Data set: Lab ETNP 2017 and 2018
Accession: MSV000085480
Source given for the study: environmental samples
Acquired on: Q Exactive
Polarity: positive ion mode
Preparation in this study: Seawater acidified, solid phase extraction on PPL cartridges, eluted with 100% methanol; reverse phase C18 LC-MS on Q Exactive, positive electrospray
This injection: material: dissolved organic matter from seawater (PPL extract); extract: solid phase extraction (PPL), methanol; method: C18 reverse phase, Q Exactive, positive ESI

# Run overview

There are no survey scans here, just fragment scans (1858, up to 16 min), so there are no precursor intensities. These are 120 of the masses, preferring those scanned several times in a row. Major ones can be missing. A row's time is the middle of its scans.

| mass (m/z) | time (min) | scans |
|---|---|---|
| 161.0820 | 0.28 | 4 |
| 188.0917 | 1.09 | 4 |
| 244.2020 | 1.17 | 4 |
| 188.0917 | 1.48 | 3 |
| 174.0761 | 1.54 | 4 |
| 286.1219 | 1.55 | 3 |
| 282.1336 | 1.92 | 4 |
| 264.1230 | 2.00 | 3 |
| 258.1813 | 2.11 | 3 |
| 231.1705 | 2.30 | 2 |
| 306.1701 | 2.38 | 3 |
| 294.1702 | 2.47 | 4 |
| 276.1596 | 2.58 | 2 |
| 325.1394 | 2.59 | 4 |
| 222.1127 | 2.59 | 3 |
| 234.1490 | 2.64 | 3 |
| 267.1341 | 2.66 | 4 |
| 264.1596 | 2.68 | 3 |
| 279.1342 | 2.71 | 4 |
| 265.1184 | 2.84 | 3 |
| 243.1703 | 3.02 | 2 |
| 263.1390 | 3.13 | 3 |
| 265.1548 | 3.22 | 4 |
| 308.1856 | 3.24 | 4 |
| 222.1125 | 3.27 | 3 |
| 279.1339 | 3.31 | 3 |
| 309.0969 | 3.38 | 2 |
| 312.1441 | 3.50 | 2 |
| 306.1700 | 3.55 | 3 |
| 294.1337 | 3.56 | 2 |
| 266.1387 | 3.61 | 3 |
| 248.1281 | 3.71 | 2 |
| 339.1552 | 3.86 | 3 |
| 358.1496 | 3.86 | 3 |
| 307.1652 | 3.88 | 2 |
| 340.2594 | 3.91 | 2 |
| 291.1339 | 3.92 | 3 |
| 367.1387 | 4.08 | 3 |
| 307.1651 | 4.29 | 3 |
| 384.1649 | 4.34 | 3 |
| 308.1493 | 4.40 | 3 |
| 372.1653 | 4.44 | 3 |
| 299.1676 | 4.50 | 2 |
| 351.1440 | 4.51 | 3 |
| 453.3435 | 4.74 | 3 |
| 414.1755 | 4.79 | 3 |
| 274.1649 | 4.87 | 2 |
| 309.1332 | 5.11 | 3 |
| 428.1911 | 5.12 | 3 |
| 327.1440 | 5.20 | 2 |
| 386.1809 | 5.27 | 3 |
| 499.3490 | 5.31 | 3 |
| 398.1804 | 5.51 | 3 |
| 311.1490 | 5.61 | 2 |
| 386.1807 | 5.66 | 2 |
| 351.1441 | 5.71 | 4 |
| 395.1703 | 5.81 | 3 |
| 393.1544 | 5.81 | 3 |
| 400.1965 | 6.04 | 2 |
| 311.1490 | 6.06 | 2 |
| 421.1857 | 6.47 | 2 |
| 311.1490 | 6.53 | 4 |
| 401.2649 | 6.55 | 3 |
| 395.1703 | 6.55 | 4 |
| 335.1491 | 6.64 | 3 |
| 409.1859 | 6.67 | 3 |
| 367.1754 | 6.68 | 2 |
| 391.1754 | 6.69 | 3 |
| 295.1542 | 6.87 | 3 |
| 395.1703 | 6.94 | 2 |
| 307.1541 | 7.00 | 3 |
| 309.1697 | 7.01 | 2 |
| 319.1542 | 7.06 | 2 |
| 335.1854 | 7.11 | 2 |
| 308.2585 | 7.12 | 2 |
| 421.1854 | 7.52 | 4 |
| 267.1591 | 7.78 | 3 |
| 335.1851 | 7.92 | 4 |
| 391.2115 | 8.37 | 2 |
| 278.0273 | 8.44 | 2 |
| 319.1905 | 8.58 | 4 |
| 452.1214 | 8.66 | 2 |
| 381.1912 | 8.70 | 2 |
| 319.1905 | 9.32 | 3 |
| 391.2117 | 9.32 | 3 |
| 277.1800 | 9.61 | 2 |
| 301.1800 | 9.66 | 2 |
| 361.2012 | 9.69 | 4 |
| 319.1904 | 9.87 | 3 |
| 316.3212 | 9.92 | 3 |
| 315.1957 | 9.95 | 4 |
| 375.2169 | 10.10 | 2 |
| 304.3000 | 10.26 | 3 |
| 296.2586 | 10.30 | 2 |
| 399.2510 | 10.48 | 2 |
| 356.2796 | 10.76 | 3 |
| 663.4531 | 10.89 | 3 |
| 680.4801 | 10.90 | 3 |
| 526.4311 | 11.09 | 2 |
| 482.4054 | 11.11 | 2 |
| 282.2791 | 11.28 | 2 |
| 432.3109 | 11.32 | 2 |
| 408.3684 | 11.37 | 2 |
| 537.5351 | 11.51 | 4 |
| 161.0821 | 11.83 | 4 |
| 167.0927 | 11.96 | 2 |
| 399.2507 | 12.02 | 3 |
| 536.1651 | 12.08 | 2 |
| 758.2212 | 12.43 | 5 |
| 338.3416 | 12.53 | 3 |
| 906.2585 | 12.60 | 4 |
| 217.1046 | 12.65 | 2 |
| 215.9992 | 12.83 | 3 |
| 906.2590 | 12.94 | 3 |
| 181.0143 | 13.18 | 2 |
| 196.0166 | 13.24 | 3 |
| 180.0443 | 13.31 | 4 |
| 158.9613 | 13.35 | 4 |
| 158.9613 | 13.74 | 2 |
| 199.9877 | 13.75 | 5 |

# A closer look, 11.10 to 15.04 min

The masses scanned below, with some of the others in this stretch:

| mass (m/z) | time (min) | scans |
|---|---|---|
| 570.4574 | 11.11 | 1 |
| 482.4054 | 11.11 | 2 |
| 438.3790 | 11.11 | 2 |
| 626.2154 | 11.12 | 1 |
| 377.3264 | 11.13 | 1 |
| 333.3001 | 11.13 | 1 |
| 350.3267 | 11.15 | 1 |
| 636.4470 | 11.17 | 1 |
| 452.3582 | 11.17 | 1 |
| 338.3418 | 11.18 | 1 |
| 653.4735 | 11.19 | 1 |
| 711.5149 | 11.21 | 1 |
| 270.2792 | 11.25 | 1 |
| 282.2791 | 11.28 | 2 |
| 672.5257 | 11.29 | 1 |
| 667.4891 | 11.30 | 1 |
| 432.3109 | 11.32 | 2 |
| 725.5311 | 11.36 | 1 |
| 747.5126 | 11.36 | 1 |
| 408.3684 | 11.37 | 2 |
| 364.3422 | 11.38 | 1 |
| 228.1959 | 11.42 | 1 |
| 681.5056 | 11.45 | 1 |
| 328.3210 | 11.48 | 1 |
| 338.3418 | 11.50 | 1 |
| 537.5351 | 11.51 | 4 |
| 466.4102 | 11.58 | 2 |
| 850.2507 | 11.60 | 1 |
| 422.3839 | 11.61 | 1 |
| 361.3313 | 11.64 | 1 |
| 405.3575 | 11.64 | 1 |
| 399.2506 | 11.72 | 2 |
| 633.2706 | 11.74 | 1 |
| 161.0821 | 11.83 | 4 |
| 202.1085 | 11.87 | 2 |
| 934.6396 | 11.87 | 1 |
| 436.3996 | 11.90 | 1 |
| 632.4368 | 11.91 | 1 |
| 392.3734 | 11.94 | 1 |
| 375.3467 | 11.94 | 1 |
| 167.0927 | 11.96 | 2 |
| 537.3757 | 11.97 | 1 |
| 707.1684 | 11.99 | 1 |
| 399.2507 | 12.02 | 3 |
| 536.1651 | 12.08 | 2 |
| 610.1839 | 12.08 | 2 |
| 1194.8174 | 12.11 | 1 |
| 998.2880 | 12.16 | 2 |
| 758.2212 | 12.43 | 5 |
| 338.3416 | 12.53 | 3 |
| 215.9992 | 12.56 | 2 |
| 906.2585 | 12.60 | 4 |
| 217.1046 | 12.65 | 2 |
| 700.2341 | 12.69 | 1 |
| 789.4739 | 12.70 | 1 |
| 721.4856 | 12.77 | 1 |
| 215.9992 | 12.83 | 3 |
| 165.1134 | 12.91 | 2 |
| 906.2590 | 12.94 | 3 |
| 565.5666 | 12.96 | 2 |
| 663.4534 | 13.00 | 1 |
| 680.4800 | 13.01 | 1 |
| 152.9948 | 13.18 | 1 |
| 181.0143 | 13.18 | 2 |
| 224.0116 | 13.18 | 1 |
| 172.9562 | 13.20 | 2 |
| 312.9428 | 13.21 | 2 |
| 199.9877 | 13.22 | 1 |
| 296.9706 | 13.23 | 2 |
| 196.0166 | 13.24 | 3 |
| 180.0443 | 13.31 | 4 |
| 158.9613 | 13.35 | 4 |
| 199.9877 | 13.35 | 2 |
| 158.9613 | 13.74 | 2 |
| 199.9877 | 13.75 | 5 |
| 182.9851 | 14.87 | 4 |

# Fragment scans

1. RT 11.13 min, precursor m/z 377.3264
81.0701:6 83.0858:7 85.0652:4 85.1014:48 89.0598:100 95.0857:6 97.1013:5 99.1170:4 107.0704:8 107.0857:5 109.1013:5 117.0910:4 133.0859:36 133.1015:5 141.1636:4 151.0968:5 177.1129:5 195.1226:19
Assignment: Tentatively 2-[2-[2-(2-tridecoxyethoxy)ethoxy]ethoxy]ethanol, CCCCCCCCCCCCCOCCOCCOCCOCCO or a related isomer (C21H44O5, [M+H]+). Likely class: Organooxygen compounds.
Peak formulas, by exact mass: m/z 81.0701 C6H9+ | m/z 83.0858 C6H11+ | m/z 85.1014 C6H13+ | m/z 95.0857 C7H11+ | m/z 97.1013 C7H13+ | m/z 99.1170 C7H15+ | m/z 107.0704 C4H11O3+ | m/z 107.0857 C8H11+ | m/z 109.1013 C8H13+ | m/z 117.0910 C6H13O2+ | m/z 133.1015 C10H13+ | m/z 151.0968 C6H15O4+ | m/z 195.1226 C8H19O5+

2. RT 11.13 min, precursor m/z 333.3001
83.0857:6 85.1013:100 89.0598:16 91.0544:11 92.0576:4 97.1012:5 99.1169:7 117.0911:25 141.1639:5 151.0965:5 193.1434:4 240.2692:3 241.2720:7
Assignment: Composition C19H41O4+; not identified further. Likely class: Organooxygen compounds.
Peak formulas, by exact mass: m/z 83.0857 C6H11+ | m/z 85.1013 C6H13+ | m/z 91.0544 C7H7+ | m/z 97.1012 C7H13+ | m/z 99.1169 C7H15+ | m/z 117.0911 C6H13O2+ | m/z 141.1639 C10H21+ | m/z 151.0965 C6H15O4+

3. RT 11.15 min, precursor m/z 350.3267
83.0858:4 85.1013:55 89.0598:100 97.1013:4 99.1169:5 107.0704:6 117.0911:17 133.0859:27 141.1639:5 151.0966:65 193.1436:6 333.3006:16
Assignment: Likely formula C19H40O4 ([M+NH4]+, ion C19H44NO4+). Likely class: Organooxygen compounds.
Structure candidates for C19H40O4 [M+NH4]+, most likely first: 46% 2-[2-(2-tridecoxyethoxy)ethoxy]ethanol, CCCCCCCCCCCCCOCCOCCOCCO | 5% 2-[2-[2-(11-methyldodecoxy)ethoxy]ethoxy]ethanol, CC(C)CCCCCCCCCCOCCOCCOCCO | 3% CCCCCCCCCCCCOCCCOCCOCCO (in silico) | 46% other
Peak formulas, by exact mass: m/z 85.1013 C6H13+ | m/z 99.1169 C7H15+ | m/z 107.0704 C4H11O3+ | m/z 117.0911 C6H13O2+ | m/z 141.1639 C10H21+ | m/z 151.0966 C6H15O4+ | m/z 193.1436 C9H21O4+ | m/z 333.3006 C19H41O4+

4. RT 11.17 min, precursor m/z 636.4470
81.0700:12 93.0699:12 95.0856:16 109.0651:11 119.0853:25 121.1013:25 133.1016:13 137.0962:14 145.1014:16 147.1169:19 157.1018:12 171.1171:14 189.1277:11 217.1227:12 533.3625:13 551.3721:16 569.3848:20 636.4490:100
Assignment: Best ion formula, uncertain: C36H62NO8+.
Peak formulas, by exact mass: m/z 81.0700 C6H9+ | m/z 93.0699 C7H9+ | m/z 95.0856 C7H11+ | m/z 109.0651 C7H9O+ | m/z 119.0853 C9H11+ | m/z 121.1013 C9H13+ | m/z 133.1016 C10H13+ | m/z 137.0962 C9H13O+ | m/z 145.1014 C11H13+ | m/z 147.1169 C11H15+ | m/z 157.1018 C12H13+ | m/z 171.1171 C13H15+ | m/z 189.1277 C13H17O+ | m/z 217.1227 C14H17O2+ | m/z 533.3625 C35H49O4+ | m/z 551.3721 C35H51O5+ | m/z 569.3848 C35H53O6+ | m/z 636.4490 C36H62NO8+ precursor

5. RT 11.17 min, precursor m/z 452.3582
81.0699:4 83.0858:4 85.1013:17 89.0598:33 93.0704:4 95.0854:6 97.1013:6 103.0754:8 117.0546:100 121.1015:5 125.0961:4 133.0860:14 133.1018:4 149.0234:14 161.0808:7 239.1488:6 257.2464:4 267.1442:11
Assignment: Tentatively CCCCCCCCCCCCOCCOCCOCCOCCOCC(=O)OC or a related isomer (C23H46O7, [M+NH4]+). Likely class: Carboxylic acids and derivatives.
Peak formulas, by exact mass: m/z 85.1013 C6H13+ | m/z 89.0598 C4H9O2+ | m/z 93.0704 C7H9+ | m/z 95.0854 C7H11+ | m/z 97.1013 C7H13+ | m/z 103.0754 C5H11O2+ | m/z 117.0546 C5H9O3+ | m/z 121.1015 C9H13+ | m/z 125.0961 C8H13O+ | m/z 133.0860 C6H13O3+ | m/z 161.0808 C7H13O4+ | m/z 239.1488 C10H23O6+ | m/z 267.1442 C11H23O7+

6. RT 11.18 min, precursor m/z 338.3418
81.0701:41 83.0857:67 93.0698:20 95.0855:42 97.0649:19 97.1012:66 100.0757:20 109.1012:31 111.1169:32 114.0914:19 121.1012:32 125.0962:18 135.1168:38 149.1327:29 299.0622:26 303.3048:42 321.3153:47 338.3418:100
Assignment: Likely formula C22H43NO ([M+H]+, ion C22H44NO+). Likely class: Fatty Acyls.
Peak formulas, by exact mass: m/z 81.0701 C6H9+ | m/z 83.0857 C6H11+ | m/z 93.0698 C7H9+ | m/z 95.0855 C7H11+ | m/z 97.0649 C6H9O+ | m/z 97.1012 C7H13+ | m/z 100.0757 C5H10NO+ | m/z 109.1012 C8H13+ | m/z 111.1169 C8H15+ | m/z 114.0914 C6H12NO+ | m/z 121.1012 C9H13+ | m/z 125.0962 C8H13O+ | m/z 135.1168 C10H15+ | m/z 149.1327 C11H17+ | m/z 303.3048 C22H39+ | m/z 321.3153 C22H41O+ | m/z 338.3418 C22H44NO+ precursor

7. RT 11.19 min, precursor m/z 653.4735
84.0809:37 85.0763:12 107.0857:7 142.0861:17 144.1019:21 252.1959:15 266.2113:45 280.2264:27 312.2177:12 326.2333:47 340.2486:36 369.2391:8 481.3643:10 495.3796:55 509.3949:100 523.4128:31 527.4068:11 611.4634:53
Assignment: Best ion formula, uncertain: C36H65N2O8+.
Peak formulas, by exact mass: m/z 84.0809 C5H10N+ | m/z 85.0763 C4H9N2+ | m/z 107.0857 C8H11+ | m/z 142.0861 C7H12NO2+ | m/z 144.1019 C7H14NO2+ | m/z 252.1959 C15H26NO2+ | m/z 266.2113 C16H28NO2+ | m/z 280.2264 C17H30NO2+ | m/z 312.2177 C17H30NO4+ | m/z 326.2333 C18H32NO4+ | m/z 340.2486 C19H34NO4+ | m/z 369.2391 C19H33N2O5+ | m/z 481.3643 C27H49N2O5+ | m/z 495.3796 C28H51N2O5+ | m/z 509.3949 C29H53N2O5+ | m/z 527.4068 C29H55N2O6+ | m/z 611.4634 C34H63N2O7+

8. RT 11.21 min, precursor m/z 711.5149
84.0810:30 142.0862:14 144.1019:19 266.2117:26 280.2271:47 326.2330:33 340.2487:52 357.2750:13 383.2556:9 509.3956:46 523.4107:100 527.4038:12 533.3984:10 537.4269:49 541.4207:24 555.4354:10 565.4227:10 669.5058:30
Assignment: Ranked ion formulas (unconfirmed): C39H71N2O9+, score 0.73. If C39H71N2O9+: peaks explained: 669.5058 C37H69N2O8+, 565.4227 C32H57N2O6+, 555.4354 C31H59N2O6+, 541.4207 C30H57N2O6+, 537.4269 C31H57N2O5+, 533.3984 C36H53O3+, 523.4107 C30H55N2O5+, 509.3956 C29H53N2O5+, 383.2556 C20H35N2O5+, 357.2750 C19H37N2O4+, 340.2487 C19H34NO4+, 326.2330 C18H32NO4+, 280.2271 C17H30NO2+, 266.2117 C16H28NO2+, 144.1019 C7H14NO2+, 142.0862 C7H12NO2+, 84.0810 C5H10N+. Mass differences fit C2H2O to 669.5058.

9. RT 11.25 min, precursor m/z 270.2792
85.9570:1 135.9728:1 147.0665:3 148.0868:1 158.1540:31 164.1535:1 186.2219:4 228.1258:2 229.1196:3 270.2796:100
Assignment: Composition C17H36NO+; not identified further. This scan alone may not settle the call.
Peak formulas, by exact mass: m/z 158.1540 C9H20NO+ | m/z 186.2219 C12H28N+ | m/z 270.2796 C17H36NO+ precursor

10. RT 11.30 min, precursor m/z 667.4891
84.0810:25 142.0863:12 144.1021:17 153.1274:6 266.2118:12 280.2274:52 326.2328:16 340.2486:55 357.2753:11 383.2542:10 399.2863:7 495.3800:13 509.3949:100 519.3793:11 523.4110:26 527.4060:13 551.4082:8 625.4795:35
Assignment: Ranked ion formulas (unconfirmed): C37H67N2O8+, score 0.34. Mass differences fit C2H2O to 625.4795. Small ions: 153.1274 C10H17O+, 144.1021 C7H14NO2+, 142.0863 C7H12NO2+, 84.0810 C5H10N+. Commonly read as 84.0810 (lysine or pipecolate immonium), though other structures fit.

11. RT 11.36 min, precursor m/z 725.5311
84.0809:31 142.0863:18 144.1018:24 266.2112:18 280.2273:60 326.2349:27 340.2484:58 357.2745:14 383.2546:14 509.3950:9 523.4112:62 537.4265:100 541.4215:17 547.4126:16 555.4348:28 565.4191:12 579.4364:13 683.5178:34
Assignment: Small ions: 144.1018 C7H14NO2+, 142.0863 C7H12NO2+, 84.0809 C5H10N+. Commonly read as 84.0809 (lysine or pipecolate immonium), though other structures fit.

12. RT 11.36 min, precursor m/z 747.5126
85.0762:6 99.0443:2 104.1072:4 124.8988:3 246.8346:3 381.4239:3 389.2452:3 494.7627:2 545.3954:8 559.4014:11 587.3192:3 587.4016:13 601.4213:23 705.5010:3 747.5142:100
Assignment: Mass differences fit C2H2O to 705.5010. Small ions: 104.1072 C5H14NO+, 99.0443 C5H7O2+, 85.0762 C4H9N2+. Commonly read as 104.1072 (choline), though other structures fit.

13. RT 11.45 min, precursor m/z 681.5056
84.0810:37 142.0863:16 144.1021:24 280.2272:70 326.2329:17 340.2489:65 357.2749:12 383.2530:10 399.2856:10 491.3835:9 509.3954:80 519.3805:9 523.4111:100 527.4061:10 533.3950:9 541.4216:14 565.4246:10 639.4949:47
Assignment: Ranked ion formulas (unconfirmed): C38H69N2O8+, score 0.29. Mass differences fit C2H2O to 639.4949. Small ions: 144.1021 C7H14NO2+, 142.0863 C7H12NO2+, 84.0810 C5H10N+. Commonly read as 84.0810 (lysine or pipecolate immonium), though other structures fit.

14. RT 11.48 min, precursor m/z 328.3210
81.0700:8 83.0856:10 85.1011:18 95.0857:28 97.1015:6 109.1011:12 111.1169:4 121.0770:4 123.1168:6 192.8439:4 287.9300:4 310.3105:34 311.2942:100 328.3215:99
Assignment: [M+H]+ of C20H41NO2; probably NAE 18:0, CCCCCCCCCCCCCCCCCC(=O)NCCO or a near isomer. Likely class: Organonitrogen compounds.
Peak formulas, by exact mass: m/z 81.0700 C6H9+ | m/z 83.0856 C6H11+ | m/z 85.1011 C6H13+ | m/z 95.0857 C7H11+ | m/z 97.1015 C7H13+ | m/z 109.1011 C8H13+ | m/z 111.1169 C8H15+ | m/z 123.1168 C9H15+ | m/z 310.3105 C20H40NO+ | m/z 311.2942 C20H39O2+ | m/z 328.3215 C20H42NO2+ precursor

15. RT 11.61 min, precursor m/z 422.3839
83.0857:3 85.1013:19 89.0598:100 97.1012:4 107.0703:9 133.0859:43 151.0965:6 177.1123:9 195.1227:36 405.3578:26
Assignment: Tentatively 2-[2-[2-(2-pentadecoxyethoxy)ethoxy]ethoxy]ethanol, CCCCCCCCCCCCCCCOCCOCCOCCOCCO or a related isomer (C23H48O5, [M+NH4]+). Likely class: Organooxygen compounds.
Peak formulas, by exact mass: m/z 85.1013 C6H13+ | m/z 107.0703 C4H11O3+ | m/z 151.0965 C6H15O4+ | m/z 195.1227 C8H19O5+ | m/z 405.3578 C23H49O5+

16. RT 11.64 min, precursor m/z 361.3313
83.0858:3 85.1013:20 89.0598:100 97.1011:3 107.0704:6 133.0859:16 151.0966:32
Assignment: [M+H]+ of C21H44O4; probably 2-[2-(2-pentadecoxyethoxy)ethoxy]ethanol, CCCCCCCCCCCCCCCOCCOCCOCCO or a near isomer. Likely class: Organooxygen compounds.
Peak formulas, by exact mass: m/z 85.1013 C6H13+ | m/z 107.0704 C4H11O3+ | m/z 151.0966 C6H15O4+

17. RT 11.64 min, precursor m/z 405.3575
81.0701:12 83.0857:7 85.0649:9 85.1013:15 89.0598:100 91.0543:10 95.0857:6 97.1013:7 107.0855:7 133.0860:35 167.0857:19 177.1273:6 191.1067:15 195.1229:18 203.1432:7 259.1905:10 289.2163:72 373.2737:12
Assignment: Appears at about the same time as scan 15, and the two masses fit one molecule, C23H48O5, as [M+NH4]+ there and [M+H]+ here. The ion is then C23H49O5+.
Structure candidates for C23H48O5 [M+H]+, most likely first: 44% 2-[2-[2-(2-pentadecoxyethoxy)ethoxy]ethoxy]ethanol, CCCCCCCCCCCCCCCOCCOCCOCCOCCO | 6% CC(C)CCCC(C)CCCC(C)CCOCCOCCOCCOCCO | 50% other
Peak formulas, by exact mass: m/z 81.0701 C6H9+ | m/z 83.0857 C6H11+ | m/z 85.0649 C5H9O+ | m/z 85.1013 C6H13+ | m/z 91.0543 C7H7+ | m/z 95.0857 C7H11+ | m/z 97.1013 C7H13+ | m/z 107.0855 C8H11+ | m/z 177.1273 C12H17O+ | m/z 195.1229 C8H19O5+

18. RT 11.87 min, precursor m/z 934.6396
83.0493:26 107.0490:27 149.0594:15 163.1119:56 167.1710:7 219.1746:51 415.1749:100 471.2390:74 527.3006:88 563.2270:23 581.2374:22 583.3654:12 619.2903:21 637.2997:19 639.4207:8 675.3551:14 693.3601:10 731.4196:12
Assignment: Likely CC(C)(C)c1cc(CCC(=O)OCC(CO)(COC(=O)CCc2cc(C(C)(C)C)c(O)c(C(C)(C)C)c2)COC(=O)CCc2cc(C(C)(C)C)c(O)c(C(C)(C)C)c2)cc(C(C)(C)C)c1O (C56H84O10, [M+NH4]+).
Structure candidates for C56H84O10 [M+NH4]+, most likely first: 74% CC(C)(C)c1cc(CCC(=O)OCC(CO)(COC(=O)CCc2cc(C(C)(C)C)c(O)c(C(C)(C)C)c2)COC(=O)CCc2cc(C(C)(C)C)c(O)c(C(C)(C)C)c2)cc(C(C)(C)C)c1O | 26% other
Peak formulas, by exact mass: m/z 83.0493 C5H7O+ | m/z 107.0490 C7H7O+ hydroxybenzyl | m/z 149.0594 C9H9O2+ | m/z 163.1119 C11H15O+ | m/z 219.1746 C15H23O+ from *Cc1cc(C(C)(C)C)c(O)c(C(C)(C)C)c1 | m/z 415.1749 C23H27O7+ | m/z 471.2390 C27H35O7+ | m/z 527.3006 C31H43O7+ | m/z 581.2374 C32H37O10+ | m/z 637.2997 C36H45O10+

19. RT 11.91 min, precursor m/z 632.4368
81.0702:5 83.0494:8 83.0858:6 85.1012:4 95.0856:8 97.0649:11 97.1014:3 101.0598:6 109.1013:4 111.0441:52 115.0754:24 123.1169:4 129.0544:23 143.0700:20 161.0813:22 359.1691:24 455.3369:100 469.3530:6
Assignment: Tentatively CCCCCCCCCCCCCCCC(=O)OCC(COC(=O)CCCCC(=O)OC)OC(=O)CCCCC(=O)OC or a related isomer (C33H58O10, [M+NH4]+). Likely class: Glycerolipids.
Structure candidates for C33H58O10 [M+NH4]+, most likely first: 13% CCCCCCCCCCCCCCCC(=O)OCC(COC(=O)CCCCC(=O)OC)OC(=O)CCCCC(=O)OC | 7% C=C(CCCCCCCCCCCCCC)OOCC(COC(=O)CCCCC(=O)OC)OC(=O)CCCCC(=O)OC | 80% other
Peak formulas, by exact mass: m/z 81.0702 C6H9+ | m/z 83.0494 C5H7O+ | m/z 83.0858 C6H11+ | m/z 85.1012 C6H13+ | m/z 95.0856 C7H11+ | m/z 97.0649 C6H9O+ | m/z 101.0598 C5H9O2+ | m/z 111.0441 C6H7O2+ | m/z 115.0754 C6H11O2+ | m/z 123.1169 C9H15+ | m/z 129.0544 C6H9O3+ | m/z 143.0700 C7H11O3+ | m/z 161.0813 C7H13O4+ | m/z 359.1691 C17H27O8+ | m/z 455.3369 C26H47O6+ | m/z 469.3530 C27H49O6+

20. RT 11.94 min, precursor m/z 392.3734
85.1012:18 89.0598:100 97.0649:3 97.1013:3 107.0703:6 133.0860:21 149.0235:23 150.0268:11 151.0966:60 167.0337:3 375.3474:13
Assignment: [M+NH4]+ of C22H46O4; probably 2-[2-(2-hexadecoxyethoxy)ethoxy]ethanol, CCCCCCCCCCCCCCCCOCCOCCOCCO or a near isomer. Likely class: Organooxygen compounds.
Peak formulas, by exact mass: m/z 85.1012 C6H13+ | m/z 107.0703 C4H11O3+ | m/z 151.0966 C6H15O4+ | m/z 375.3474 C22H47O4+

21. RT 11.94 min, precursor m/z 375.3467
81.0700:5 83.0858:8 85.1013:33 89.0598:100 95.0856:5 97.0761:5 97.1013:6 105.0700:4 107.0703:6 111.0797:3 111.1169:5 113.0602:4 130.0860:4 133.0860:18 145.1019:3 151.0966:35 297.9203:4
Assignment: Comes out with scan 20, and together they fit one molecule, C22H46O4, as [M+NH4]+ there and [M+H]+ here. Tentatively 2-[2-(2-hexadecoxyethoxy)ethoxy]ethanol, CCCCCCCCCCCCCCCCOCCOCCOCCO or a related isomer (C22H46O4, [M+H]+). Likely class: Organooxygen compounds.
Peak formulas, by exact mass: m/z 81.0700 C6H9+ | m/z 83.0858 C6H11+ | m/z 85.1013 C6H13+ | m/z 95.0856 C7H11+ | m/z 97.1013 C7H13+ | m/z 107.0703 C4H11O3+ | m/z 111.1169 C8H15+ | m/z 151.0966 C6H15O4+

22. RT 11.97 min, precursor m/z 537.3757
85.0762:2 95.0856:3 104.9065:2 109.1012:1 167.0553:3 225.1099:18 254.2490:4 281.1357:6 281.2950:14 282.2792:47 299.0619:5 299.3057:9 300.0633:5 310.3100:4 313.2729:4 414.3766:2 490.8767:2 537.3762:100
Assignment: Composition C29H54NaO7+; not identified further. This ion alone may not settle the call.

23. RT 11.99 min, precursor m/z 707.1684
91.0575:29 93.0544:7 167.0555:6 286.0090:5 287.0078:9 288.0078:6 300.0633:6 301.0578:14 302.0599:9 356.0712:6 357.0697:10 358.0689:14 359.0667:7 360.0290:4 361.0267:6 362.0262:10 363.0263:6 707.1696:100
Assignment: Small ions: 93.0544 C3H9O3+.

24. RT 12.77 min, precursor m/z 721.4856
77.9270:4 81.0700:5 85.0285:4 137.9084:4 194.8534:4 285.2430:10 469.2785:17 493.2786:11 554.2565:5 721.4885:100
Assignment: Best ion formula, uncertain: C39H70NaO10+.
Peak formulas, by exact mass: m/z 81.0700 C6H9+ | m/z 85.0285 C4H5O2+ | m/z 285.2430 C17H33O3+ | m/z 493.2786 C25H42NaO8+ | m/z 721.4885 C39H70NaO10+ precursor

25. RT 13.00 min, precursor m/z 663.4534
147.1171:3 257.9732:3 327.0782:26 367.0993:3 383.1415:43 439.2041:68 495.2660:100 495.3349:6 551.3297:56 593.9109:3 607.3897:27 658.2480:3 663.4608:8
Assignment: Ranked ion formulas (unconfirmed): C42H64O4P+, score 0.66. The first would be C42H63O4P as [M+H]+. If C42H64O4P+: fragments: 607.3897 C38H56O4P+, 551.3297 C34H48O4P+, 495.2660 C30H40O4P+, 439.2041 C26H32O4P+, 383.1415 C22H24O4P+, 327.0782 C18H16O4P+. Mass differences fit C4H8 to 607.3897.

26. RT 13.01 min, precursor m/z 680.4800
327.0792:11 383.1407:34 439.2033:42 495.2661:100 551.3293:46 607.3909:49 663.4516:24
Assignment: Likely Tris(2,4-di-tert-butylphenyl)phosphate, CC(C)(C)c1ccc(OP(=O)(Oc2ccc(C(C)(C)C)cc2C(C)(C)C)Oc2ccc(C(C)(C)C)cc2C(C)(C)C)c(C(C)(C)C)c1 (C42H63O4P, [M+NH4]+).
Structure candidates for C42H63O4P [M+NH4]+, most likely first: 84% Tris(2,4-di-tert-butylphenyl)phosphate, CC(C)(C)c1ccc(OP(=O)(Oc2ccc(C(C)(C)C)cc2C(C)(C)C)Oc2ccc(C(C)(C)C)cc2C(C)(C)C)c(C(C)(C)C)c1 | 16% other
Peak formulas, by exact mass: m/z 327.0792 C18H16O4P+ | m/z 383.1407 C22H24O4P+ | m/z 439.2033 C26H32O4P+ | m/z 495.2661 C30H40O4P+ | m/z 551.3293 C34H48O4P+ | m/z 607.3909 C38H56O4P+

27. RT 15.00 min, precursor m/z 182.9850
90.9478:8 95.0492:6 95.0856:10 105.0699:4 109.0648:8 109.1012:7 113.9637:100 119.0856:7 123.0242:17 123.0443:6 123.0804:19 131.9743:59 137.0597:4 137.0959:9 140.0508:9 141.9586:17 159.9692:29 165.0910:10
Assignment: Reads as inorganic or metal-containing ion. This scan alone may not settle the call.

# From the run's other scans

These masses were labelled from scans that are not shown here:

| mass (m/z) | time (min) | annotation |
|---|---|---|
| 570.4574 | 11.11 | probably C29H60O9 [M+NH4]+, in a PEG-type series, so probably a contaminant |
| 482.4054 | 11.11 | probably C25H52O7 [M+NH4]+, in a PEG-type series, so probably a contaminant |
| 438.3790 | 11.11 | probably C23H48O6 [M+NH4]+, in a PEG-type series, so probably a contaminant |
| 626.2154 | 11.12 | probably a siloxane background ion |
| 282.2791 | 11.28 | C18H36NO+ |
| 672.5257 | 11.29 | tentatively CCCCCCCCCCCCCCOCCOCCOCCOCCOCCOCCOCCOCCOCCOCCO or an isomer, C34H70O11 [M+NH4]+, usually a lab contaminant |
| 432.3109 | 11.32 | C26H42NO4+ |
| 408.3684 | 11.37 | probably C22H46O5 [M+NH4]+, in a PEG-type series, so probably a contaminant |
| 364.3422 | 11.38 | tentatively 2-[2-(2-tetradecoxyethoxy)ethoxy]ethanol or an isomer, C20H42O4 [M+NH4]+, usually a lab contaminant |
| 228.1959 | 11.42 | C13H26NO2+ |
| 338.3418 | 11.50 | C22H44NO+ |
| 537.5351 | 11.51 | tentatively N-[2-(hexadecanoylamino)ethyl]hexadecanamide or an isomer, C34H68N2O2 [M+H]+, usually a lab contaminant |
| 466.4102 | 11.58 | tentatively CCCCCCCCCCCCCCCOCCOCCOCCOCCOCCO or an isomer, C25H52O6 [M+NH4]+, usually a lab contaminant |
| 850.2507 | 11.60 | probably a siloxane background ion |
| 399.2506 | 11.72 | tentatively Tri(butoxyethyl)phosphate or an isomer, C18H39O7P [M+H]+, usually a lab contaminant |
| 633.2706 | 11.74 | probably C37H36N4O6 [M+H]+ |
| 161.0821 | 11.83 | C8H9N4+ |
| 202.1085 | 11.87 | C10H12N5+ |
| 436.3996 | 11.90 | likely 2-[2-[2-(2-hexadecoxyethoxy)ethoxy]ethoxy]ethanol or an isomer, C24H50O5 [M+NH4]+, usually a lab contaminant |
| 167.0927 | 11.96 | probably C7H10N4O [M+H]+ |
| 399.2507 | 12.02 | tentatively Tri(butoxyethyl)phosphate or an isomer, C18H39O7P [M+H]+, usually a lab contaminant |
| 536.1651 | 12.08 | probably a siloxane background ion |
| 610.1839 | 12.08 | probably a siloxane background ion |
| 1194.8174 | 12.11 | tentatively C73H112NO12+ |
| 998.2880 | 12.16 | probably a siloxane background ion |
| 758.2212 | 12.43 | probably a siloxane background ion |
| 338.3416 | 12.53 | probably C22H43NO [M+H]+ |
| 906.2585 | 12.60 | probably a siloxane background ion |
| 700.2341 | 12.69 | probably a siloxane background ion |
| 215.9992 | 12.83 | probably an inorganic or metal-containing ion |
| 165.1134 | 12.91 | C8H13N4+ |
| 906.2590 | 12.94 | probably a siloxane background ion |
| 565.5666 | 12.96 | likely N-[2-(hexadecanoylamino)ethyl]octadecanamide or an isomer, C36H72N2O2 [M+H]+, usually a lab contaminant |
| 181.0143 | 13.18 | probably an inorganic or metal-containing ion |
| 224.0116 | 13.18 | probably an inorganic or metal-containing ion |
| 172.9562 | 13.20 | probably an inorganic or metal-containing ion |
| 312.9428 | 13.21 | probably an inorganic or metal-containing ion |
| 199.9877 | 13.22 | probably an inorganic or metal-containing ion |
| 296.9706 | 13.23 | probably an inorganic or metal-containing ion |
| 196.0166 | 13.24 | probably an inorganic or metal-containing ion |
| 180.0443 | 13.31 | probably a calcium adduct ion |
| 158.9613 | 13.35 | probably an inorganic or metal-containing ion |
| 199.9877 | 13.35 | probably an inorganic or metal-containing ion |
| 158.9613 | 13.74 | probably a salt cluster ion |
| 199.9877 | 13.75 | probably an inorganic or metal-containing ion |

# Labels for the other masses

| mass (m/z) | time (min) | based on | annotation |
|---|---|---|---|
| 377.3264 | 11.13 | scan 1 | tentatively 2-[2-[2-(2-tridecoxyethoxy)ethoxy]ethoxy]ethanol or an isomer, C21H44O5 [M+H]+, usually a lab contaminant |
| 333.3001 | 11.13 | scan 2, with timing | probably [M+H]+ of the molecule that gives 350.3267 (C19H40O4), in a PEG-type series, so probably a contaminant |
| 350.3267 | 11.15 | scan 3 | probably C19H40O4 [M+NH4]+, in a PEG-type series, so probably a contaminant |
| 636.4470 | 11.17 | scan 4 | tentatively C36H62NO8+ |
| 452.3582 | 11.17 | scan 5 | tentatively CCCCCCCCCCCCOCCOCCOCCOCCOCC(=O)OC or an isomer, C23H46O7 [M+NH4]+, usually a lab contaminant |
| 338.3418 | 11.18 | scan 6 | probably C22H43NO [M+H]+ |
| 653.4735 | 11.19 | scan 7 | tentatively C36H65N2O8+ |
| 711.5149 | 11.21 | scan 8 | unknown |
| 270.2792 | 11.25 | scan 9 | probably C17H36NO+ |
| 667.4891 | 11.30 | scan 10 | unknown |
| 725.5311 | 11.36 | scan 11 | unknown |
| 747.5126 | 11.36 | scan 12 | unknown |
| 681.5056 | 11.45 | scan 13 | unknown |
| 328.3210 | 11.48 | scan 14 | likely NAE 18:0 or an isomer, C20H41NO2 [M+H]+ |
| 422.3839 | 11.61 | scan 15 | tentatively 2-[2-[2-(2-pentadecoxyethoxy)ethoxy]ethoxy]ethanol or an isomer, C23H48O5 [M+NH4]+, usually a lab contaminant |
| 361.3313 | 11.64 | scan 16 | likely 2-[2-(2-pentadecoxyethoxy)ethoxy]ethanol or an isomer, C21H44O4 [M+H]+, usually a lab contaminant |
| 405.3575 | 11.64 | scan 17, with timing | probably [M+H]+ of the molecule that gives 422.3839 (C23H48O5), usually a lab contaminant |
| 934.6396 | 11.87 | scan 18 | likely CC(C)(C)c1cc(CCC(=O)OCC(CO)(COC(=O)CCc2cc(C(C)(C)C)c(O)c(C(C)(C)C)c2)COC(=O)CCc2cc(C(C)(C)C)c(O)c(C(C)(C)C)c2)cc(C(C)(C)C)c1O, C56H84O10 [M+NH4]+, usually a lab contaminant |
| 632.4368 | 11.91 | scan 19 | tentatively CCCCCCCCCCCCCCCC(=O)OCC(COC(=O)CCCCC(=O)OC)OC(=O)CCCCC(=O)OC or an isomer, C33H58O10 [M+NH4]+ |
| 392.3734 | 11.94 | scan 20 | likely 2-[2-(2-hexadecoxyethoxy)ethoxy]ethanol or an isomer, C22H46O4 [M+NH4]+, usually a lab contaminant |
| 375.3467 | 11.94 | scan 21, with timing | probably [M+H]+ of the molecule that gives 392.3734 (likely 2-[2-(2-hexadecoxyethoxy)ethoxy]ethanol or an isomer), usually a lab contaminant |
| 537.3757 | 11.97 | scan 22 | probably C29H54NaO7+ |
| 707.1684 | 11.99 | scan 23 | unknown |
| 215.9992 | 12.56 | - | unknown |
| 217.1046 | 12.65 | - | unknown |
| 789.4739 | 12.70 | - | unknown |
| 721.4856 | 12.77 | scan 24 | tentatively C39H70NaO10+ |
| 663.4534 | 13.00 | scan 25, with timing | probably [M+H]+ of the molecule that gives 680.4800 (likely Tris(2,4-di-tert-butylphenyl)phosphate), usually a lab contaminant |
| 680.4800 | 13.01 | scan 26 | likely Tris(2,4-di-tert-butylphenyl)phosphate, C42H63O4P [M+NH4]+, usually a lab contaminant |
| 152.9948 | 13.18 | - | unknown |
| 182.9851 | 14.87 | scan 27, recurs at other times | probably an inorganic or metal-containing ion (perhaps background, or a peak's tail) |

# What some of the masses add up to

- At 11.15 min, 2 masses probably come from one molecule, C19H40O4, in a PEG-type series, so probably a contaminant: 350.3267 [M+NH4]+ and 333.3001 [M+H]+.
- At 11.61 min, 2 masses probably come from one molecule, tentatively 2-[2-[2-(2-pentadecoxyethoxy)ethoxy]ethoxy]ethanol or an isomer (C23H48O5), usually a lab contaminant: 422.3839 [M+NH4]+ and 405.3575 [M+H]+.
- At 11.94 min, 2 masses probably come from one molecule, likely 2-[2-(2-hexadecoxyethoxy)ethoxy]ethanol or an isomer (C22H46O4), usually a lab contaminant: 392.3734 [M+NH4]+ and 375.3467 [M+H]+.
- At 13.01 min, 2 masses probably come from one molecule, likely Tris(2,4-di-tert-butylphenyl)phosphate (C42H63O4P), usually a lab contaminant: 680.4800 [M+NH4]+ and 663.4534 [M+H]+.